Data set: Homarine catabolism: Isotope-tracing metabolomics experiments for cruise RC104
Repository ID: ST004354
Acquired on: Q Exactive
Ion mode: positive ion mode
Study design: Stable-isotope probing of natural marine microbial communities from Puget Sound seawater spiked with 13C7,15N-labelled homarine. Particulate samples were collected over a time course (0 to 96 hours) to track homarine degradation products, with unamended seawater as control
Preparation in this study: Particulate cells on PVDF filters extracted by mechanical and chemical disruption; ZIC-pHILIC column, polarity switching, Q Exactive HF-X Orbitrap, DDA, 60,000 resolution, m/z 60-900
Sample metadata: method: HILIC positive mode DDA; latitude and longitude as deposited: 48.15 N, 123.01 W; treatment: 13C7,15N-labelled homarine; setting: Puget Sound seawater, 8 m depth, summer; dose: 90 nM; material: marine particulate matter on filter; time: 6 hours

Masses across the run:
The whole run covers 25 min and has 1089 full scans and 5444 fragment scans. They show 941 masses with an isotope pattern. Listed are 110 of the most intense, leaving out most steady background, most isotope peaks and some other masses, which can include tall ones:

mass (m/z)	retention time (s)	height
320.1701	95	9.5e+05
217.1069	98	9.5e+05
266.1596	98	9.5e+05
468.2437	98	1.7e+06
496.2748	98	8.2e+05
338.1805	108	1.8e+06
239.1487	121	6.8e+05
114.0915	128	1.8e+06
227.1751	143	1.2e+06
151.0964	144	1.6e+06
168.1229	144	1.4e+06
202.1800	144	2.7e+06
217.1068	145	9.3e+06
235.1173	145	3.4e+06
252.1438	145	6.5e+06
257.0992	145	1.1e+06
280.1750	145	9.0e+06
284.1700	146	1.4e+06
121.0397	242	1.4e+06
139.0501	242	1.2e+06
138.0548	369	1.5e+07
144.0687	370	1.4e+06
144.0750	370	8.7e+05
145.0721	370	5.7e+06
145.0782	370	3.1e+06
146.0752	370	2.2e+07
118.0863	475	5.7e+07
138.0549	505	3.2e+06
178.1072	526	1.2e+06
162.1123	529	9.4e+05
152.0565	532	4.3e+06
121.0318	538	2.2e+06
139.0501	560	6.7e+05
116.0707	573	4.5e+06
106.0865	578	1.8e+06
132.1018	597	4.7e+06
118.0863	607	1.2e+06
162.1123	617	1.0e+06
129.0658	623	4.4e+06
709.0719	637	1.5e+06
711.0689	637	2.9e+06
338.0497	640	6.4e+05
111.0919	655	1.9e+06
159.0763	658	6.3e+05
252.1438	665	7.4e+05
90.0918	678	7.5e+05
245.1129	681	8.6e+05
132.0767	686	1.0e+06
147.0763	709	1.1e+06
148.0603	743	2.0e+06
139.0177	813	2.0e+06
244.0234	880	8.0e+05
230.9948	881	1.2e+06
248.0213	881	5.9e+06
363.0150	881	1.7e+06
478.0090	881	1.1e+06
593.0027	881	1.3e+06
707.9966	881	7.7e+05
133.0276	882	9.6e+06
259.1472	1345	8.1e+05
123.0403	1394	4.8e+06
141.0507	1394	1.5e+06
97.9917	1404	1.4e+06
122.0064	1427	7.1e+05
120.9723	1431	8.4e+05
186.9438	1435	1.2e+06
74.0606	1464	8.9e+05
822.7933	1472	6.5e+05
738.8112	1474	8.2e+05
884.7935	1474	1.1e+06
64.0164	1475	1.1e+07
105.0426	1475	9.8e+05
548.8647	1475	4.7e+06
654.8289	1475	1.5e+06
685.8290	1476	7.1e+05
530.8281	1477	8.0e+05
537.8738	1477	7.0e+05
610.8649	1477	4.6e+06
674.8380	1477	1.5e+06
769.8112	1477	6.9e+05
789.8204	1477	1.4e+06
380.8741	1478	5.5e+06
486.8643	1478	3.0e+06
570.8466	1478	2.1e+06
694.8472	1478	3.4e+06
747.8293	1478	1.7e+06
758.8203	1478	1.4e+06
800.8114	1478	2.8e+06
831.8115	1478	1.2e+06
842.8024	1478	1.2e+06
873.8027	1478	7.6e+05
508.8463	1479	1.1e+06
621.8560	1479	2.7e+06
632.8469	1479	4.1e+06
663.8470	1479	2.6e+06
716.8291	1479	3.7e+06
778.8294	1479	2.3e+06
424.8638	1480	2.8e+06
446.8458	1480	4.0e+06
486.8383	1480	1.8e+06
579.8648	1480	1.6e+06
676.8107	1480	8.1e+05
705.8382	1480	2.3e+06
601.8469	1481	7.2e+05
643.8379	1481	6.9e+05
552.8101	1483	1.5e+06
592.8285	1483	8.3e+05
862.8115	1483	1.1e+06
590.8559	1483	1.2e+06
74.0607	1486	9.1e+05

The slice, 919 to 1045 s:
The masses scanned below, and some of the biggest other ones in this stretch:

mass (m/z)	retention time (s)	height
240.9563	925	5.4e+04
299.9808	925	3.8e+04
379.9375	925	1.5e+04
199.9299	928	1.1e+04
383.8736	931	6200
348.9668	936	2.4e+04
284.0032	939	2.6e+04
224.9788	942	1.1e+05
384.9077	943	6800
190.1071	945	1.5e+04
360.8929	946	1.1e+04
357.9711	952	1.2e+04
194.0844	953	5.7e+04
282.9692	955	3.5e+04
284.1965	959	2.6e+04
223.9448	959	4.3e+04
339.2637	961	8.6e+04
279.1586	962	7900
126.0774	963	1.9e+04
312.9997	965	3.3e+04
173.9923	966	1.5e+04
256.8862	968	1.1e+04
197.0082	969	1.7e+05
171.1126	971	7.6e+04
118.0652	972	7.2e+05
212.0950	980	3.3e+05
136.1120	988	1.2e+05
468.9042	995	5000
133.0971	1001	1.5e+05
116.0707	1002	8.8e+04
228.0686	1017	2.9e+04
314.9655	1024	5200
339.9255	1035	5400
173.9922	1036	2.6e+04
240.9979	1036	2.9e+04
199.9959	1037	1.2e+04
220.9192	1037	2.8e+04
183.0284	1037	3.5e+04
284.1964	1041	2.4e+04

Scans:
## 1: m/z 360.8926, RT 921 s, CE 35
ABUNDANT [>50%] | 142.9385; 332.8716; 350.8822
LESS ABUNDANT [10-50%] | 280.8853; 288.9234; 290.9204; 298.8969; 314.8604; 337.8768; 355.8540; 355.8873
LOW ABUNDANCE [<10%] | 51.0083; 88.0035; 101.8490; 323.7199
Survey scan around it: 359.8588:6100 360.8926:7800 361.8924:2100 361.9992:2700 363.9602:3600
Reads as inorganic or metal-containing ion. Confidence 0.80.

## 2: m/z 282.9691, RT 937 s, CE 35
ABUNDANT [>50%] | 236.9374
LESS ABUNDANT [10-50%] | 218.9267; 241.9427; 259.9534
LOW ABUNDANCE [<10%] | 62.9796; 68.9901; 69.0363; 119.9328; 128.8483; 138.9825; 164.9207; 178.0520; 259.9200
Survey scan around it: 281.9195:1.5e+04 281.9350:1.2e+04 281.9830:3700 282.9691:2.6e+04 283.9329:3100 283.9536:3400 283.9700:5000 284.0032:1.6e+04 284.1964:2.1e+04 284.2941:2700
Reads as inorganic or metal-containing ion. Confidence 0.80.

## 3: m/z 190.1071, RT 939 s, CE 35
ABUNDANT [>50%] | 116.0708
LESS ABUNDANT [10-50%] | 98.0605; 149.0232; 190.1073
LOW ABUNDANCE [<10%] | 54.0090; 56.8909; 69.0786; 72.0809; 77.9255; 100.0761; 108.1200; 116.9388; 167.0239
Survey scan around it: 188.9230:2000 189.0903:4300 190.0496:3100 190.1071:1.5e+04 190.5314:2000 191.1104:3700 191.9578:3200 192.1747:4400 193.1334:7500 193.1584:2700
Low-mass fragments fit 116.0708 C5H10NO2+, 98.0605 C5H8NO+.

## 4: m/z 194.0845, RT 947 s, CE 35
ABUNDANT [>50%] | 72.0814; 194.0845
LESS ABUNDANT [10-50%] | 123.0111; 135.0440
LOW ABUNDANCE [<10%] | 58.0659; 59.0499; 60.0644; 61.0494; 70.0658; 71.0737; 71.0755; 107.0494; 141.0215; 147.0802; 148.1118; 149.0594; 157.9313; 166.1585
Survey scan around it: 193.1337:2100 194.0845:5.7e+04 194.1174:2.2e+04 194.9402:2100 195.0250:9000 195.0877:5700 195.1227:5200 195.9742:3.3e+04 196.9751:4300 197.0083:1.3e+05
Ion formula probably C7H16NO3S+. Confidence 0.77.
Peak formulas, by exact mass:
58.0659 C3H8N+
59.0499 C3H7O+
72.0814 C4H10N+
123.0111 C3H7O3S+
194.0845 C7H16NO3S+ precursor

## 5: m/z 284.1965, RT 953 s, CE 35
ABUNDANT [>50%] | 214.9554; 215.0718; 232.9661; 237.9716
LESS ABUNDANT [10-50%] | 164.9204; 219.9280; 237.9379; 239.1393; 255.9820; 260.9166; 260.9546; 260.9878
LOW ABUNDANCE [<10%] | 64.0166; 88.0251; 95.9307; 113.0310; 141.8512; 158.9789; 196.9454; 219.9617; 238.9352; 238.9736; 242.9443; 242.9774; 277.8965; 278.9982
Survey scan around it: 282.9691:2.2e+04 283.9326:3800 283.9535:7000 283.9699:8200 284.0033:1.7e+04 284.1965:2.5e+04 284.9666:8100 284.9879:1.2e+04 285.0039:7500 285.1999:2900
Reads as inorganic or metal-containing ion. Confidence 0.80. The spectrum may be mixed.

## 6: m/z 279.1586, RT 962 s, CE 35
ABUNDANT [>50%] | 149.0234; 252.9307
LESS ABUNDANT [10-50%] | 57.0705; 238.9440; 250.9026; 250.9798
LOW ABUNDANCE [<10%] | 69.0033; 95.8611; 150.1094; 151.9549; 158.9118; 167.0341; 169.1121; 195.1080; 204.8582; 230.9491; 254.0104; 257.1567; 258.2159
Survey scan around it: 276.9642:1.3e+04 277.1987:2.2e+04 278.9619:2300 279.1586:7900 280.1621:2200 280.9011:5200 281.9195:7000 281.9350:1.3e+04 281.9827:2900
Likely formula C16H22O4 ([M+H]+, ion C16H23O4+). Confidence 0.93. Class: Benzene and substituted derivatives.
Peak formulas, by exact mass:
57.0705 C4H9+
149.0234 C8H5O3+
167.0341 C8H7O4+

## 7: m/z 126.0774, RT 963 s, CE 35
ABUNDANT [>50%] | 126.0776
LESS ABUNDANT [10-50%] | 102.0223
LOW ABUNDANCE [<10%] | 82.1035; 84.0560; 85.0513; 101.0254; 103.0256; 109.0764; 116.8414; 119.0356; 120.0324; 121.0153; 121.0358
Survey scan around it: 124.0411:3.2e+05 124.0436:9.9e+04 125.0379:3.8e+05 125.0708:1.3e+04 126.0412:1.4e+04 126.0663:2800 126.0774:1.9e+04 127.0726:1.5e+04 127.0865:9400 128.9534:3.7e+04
Composition C4H8N5+; not identified further.

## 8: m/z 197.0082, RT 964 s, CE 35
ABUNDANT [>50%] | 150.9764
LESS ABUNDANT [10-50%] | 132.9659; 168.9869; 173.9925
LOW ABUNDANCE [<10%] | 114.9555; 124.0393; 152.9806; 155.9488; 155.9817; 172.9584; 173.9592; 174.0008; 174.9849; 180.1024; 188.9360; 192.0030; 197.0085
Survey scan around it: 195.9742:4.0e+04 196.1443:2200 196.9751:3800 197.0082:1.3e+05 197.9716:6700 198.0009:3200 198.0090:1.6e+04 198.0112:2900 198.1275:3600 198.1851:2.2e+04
Reads as inorganic or metal-containing ion. Confidence 0.80.

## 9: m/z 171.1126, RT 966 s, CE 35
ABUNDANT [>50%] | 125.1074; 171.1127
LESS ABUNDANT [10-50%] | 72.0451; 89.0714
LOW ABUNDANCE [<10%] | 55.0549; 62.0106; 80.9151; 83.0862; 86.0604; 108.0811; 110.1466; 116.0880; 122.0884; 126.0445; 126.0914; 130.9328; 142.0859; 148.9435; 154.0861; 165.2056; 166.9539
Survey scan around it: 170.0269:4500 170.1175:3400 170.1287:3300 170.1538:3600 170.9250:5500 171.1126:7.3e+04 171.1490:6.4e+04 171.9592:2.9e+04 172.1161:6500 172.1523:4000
Likely formula C8H14N2O2 ([M+H]+, ion C8H15N2O2+). Confidence 0.84. Class: Carboxylic acids and derivatives.
Peak formulas, by exact mass:
72.0451 C3H6NO+
83.0862 C6H11+
89.0714 C3H9N2O+
125.1074 C7H13N2+
171.1127 C8H15N2O2+ precursor

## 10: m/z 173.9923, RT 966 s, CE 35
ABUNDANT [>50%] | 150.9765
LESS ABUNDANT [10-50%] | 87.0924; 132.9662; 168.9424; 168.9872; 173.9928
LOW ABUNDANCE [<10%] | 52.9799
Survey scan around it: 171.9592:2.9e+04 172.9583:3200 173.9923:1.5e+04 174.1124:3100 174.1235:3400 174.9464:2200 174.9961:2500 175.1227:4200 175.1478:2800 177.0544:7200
Reads as inorganic or metal-containing ion. Confidence 0.80.

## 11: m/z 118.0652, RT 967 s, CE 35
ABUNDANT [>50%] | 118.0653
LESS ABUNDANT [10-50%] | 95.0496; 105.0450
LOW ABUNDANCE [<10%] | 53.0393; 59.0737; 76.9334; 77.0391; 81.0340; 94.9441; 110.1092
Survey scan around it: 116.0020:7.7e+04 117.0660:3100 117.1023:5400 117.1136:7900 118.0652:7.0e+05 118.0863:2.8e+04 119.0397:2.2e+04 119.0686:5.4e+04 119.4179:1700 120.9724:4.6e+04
Ion formula probably C8H8N+.

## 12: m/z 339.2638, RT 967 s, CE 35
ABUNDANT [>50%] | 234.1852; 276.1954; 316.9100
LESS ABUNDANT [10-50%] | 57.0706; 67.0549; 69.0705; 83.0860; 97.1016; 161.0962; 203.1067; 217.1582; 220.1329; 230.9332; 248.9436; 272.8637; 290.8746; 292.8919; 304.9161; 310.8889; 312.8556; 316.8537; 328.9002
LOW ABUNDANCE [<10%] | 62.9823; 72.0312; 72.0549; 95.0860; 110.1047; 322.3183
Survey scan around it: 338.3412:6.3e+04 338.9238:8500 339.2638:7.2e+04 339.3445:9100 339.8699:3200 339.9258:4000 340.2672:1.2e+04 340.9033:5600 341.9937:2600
Ion formula probably C19H35N2O3+.

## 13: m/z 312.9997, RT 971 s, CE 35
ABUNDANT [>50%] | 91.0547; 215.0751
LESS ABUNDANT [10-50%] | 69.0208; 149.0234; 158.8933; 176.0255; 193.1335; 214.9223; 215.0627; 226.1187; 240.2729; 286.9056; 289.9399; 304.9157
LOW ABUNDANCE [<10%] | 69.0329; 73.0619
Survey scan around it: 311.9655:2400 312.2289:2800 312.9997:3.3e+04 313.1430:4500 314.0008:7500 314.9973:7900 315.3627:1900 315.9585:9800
Low-mass fragments fit 149.0234 C8H5O3+, 91.0547 C7H7+.

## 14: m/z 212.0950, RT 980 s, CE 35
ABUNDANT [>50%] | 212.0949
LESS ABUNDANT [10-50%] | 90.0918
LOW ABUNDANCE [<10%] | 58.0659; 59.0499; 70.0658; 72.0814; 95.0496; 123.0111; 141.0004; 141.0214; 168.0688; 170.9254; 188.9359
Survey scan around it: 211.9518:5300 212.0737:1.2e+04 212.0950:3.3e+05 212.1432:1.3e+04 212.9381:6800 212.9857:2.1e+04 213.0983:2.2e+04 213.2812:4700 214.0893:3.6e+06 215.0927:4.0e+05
Composition C7H18NO4S+; not identified further. Confidence 1.00. Class: Organic sulfonic acids and derivatives.
Peak formulas, by exact mass:
58.0659 C3H8N+
59.0499 C3H7O+
70.0658 C4H8N+
72.0814 C4H10N+
90.0918 C4H12NO+
95.0496 C6H7O+
123.0111 C3H7O3S+
141.0214 C3H9O4S+
168.0688 C5H14NO3S+
212.0949 C7H18NO4S+ precursor

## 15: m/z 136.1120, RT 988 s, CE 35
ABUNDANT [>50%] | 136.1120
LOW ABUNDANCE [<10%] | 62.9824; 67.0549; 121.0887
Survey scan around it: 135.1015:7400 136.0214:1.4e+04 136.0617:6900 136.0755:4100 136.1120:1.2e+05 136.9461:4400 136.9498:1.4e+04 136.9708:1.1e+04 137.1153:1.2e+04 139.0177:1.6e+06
Composition C9H14N+; not identified further. Confidence 1.00.
Peak formulas, by exact mass:
67.0549 C5H7+
121.0887 C8H11N+•
136.1120 C9H14N+ precursor

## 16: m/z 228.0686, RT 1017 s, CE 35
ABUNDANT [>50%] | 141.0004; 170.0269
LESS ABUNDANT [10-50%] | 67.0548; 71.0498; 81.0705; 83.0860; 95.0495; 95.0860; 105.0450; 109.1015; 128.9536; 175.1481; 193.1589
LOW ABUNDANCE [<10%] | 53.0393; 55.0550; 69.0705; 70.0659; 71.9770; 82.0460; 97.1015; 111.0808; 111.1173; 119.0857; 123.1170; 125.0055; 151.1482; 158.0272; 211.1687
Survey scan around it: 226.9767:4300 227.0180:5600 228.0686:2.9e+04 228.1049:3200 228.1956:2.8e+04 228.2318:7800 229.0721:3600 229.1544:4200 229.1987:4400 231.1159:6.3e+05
Likely formula C10H13NO3S ([M+H]+, ion C10H14NO3S+). Confidence 0.92. Class: Benzene and substituted derivatives.
Peak formulas, by exact mass:
53.0393 C4H5+
55.0550 C4H7+
67.0548 C5H7+
69.0705 C5H9+
70.0659 C4H8N+
71.0498 C4H7O+
81.0705 C6H9+
83.0860 C6H11+
95.0495 C6H7O+
95.0860 C7H11+
97.1015 C7H13+
109.1015 C8H13+
111.0808 C7H11O+
125.0055 C6H5OS+
141.0004 C6H5O2S+
158.0272 C6H8NO2S+
170.0269 C7H8NO2S+
Possible structures for C10H13NO3S [M+H]+ (probability):
16% N-(3-oxobutyl)benzenesulfonamide, CC(=O)CCNS(=O)(=O)c1ccccc1
84% other

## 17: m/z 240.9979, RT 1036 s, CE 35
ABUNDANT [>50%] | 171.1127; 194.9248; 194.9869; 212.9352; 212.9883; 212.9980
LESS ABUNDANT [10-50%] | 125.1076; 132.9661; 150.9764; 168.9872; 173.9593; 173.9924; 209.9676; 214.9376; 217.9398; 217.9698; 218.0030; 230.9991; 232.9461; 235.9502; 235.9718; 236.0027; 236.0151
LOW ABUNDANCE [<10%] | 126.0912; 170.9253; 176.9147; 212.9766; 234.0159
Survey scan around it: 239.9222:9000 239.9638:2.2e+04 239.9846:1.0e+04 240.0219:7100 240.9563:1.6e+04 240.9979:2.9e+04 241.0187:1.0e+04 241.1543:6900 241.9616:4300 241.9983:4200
No confident match or formula. The spectrum may be mixed.

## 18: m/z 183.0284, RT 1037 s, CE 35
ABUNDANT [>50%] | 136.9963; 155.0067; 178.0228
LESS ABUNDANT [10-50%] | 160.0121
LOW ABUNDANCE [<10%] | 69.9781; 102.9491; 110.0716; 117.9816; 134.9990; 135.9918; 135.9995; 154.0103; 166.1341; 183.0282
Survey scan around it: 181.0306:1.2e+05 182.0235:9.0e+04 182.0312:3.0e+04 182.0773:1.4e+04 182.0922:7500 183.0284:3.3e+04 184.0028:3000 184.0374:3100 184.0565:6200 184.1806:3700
No confident match or formula.

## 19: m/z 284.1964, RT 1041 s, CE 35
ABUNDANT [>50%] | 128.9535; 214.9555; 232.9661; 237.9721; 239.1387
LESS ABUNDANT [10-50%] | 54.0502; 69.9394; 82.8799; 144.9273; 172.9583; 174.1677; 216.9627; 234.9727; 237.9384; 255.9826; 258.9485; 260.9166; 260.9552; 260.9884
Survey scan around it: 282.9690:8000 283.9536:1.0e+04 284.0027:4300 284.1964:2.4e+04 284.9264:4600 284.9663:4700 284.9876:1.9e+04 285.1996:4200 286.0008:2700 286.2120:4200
Reads as inorganic or metal-containing ion. Confidence 0.80.

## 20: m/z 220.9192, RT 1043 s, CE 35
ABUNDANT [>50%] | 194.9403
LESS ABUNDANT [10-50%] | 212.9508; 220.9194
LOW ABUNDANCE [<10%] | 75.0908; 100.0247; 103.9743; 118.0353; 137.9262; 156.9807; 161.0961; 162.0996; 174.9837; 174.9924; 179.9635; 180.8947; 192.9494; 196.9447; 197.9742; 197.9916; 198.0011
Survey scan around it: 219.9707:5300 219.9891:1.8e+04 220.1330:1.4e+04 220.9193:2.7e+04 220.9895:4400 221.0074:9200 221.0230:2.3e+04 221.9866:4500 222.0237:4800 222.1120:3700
Reads as inorganic or metal-containing ion. Confidence 0.80. The spectrum may be mixed.

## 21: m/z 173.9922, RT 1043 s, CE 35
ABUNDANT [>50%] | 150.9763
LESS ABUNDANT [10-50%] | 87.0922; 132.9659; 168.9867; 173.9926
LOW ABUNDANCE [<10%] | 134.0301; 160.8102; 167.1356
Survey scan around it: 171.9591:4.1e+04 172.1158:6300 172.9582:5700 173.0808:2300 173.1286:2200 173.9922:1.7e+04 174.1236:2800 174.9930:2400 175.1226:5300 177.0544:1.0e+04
Reads as inorganic or metal-containing ion. Confidence 0.80.

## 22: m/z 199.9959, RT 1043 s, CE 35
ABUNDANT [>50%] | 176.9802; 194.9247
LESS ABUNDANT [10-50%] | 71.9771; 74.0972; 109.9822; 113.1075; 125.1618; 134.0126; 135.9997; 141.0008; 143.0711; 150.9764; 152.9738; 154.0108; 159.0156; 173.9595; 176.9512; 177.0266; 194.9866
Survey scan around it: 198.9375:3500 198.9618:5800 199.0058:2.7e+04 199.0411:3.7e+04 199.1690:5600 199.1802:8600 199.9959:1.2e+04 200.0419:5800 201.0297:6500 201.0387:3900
Reads as inorganic or metal-containing ion. A better scan would help confirm this. Confidence 0.78.

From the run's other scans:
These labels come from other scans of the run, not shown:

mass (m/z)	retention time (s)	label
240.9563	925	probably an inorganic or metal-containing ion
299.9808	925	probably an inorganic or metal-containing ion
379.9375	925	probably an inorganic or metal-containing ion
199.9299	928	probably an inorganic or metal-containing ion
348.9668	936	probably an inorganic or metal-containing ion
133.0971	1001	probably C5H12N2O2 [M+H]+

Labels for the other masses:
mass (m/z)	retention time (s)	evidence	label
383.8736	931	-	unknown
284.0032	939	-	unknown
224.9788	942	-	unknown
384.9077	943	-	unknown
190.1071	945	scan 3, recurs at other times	unknown (perhaps background, or a peak's tail)
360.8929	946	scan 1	probably an inorganic or metal-containing ion
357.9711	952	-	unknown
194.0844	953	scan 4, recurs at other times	tentatively C7H16NO3S+ (perhaps background, or a peak's tail)
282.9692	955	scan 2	probably an inorganic or metal-containing ion
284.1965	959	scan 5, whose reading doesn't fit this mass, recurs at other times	unknown (perhaps background, or a peak's tail)
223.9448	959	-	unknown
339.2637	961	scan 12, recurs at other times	tentatively C19H35N2O3+ (perhaps background, or a peak's tail)
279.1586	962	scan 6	probably C16H22O4 [M+H]+
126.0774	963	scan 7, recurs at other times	probably C4H8N5+ (perhaps background, or a peak's tail)
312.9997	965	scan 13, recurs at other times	unknown (perhaps background, or a peak's tail)
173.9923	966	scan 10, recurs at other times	probably an inorganic or metal-containing ion (perhaps background, or a peak's tail)
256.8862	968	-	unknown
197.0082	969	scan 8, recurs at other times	probably an inorganic or metal-containing ion (perhaps background, or a peak's tail)
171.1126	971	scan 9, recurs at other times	probably C8H14N2O2 [M+H]+ (perhaps background, or a peak's tail)
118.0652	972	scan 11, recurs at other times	tentatively C8H8N+ (perhaps background, or a peak's tail)
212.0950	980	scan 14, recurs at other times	C7H18NO4S+ (perhaps background, or a peak's tail)
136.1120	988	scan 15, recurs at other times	C9H14N+ (perhaps background, or a peak's tail)
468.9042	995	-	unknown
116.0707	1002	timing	probably [M+H-NH3]+ of the molecule that gives 133.0971 (C5H12N2O2)
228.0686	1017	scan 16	probably C10H13NO3S [M+H]+
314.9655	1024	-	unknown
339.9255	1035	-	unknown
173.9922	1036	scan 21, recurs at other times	probably an inorganic or metal-containing ion (perhaps background, or a peak's tail)
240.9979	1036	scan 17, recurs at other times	unknown (perhaps background, or a peak's tail)
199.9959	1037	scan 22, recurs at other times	probably an inorganic or metal-containing ion (perhaps background, or a peak's tail)
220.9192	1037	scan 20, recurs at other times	probably an inorganic or metal-containing ion (perhaps background, or a peak's tail)
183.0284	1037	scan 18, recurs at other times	unknown (perhaps background, or a peak's tail)
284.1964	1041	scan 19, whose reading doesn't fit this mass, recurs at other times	unknown (perhaps background, or a peak's tail)

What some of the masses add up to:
- At 1001 s, 2 masses probably come from one molecule, C5H12N2O2: 133.0971 [M+H]+ and 116.0707 [M+H-NH3]+.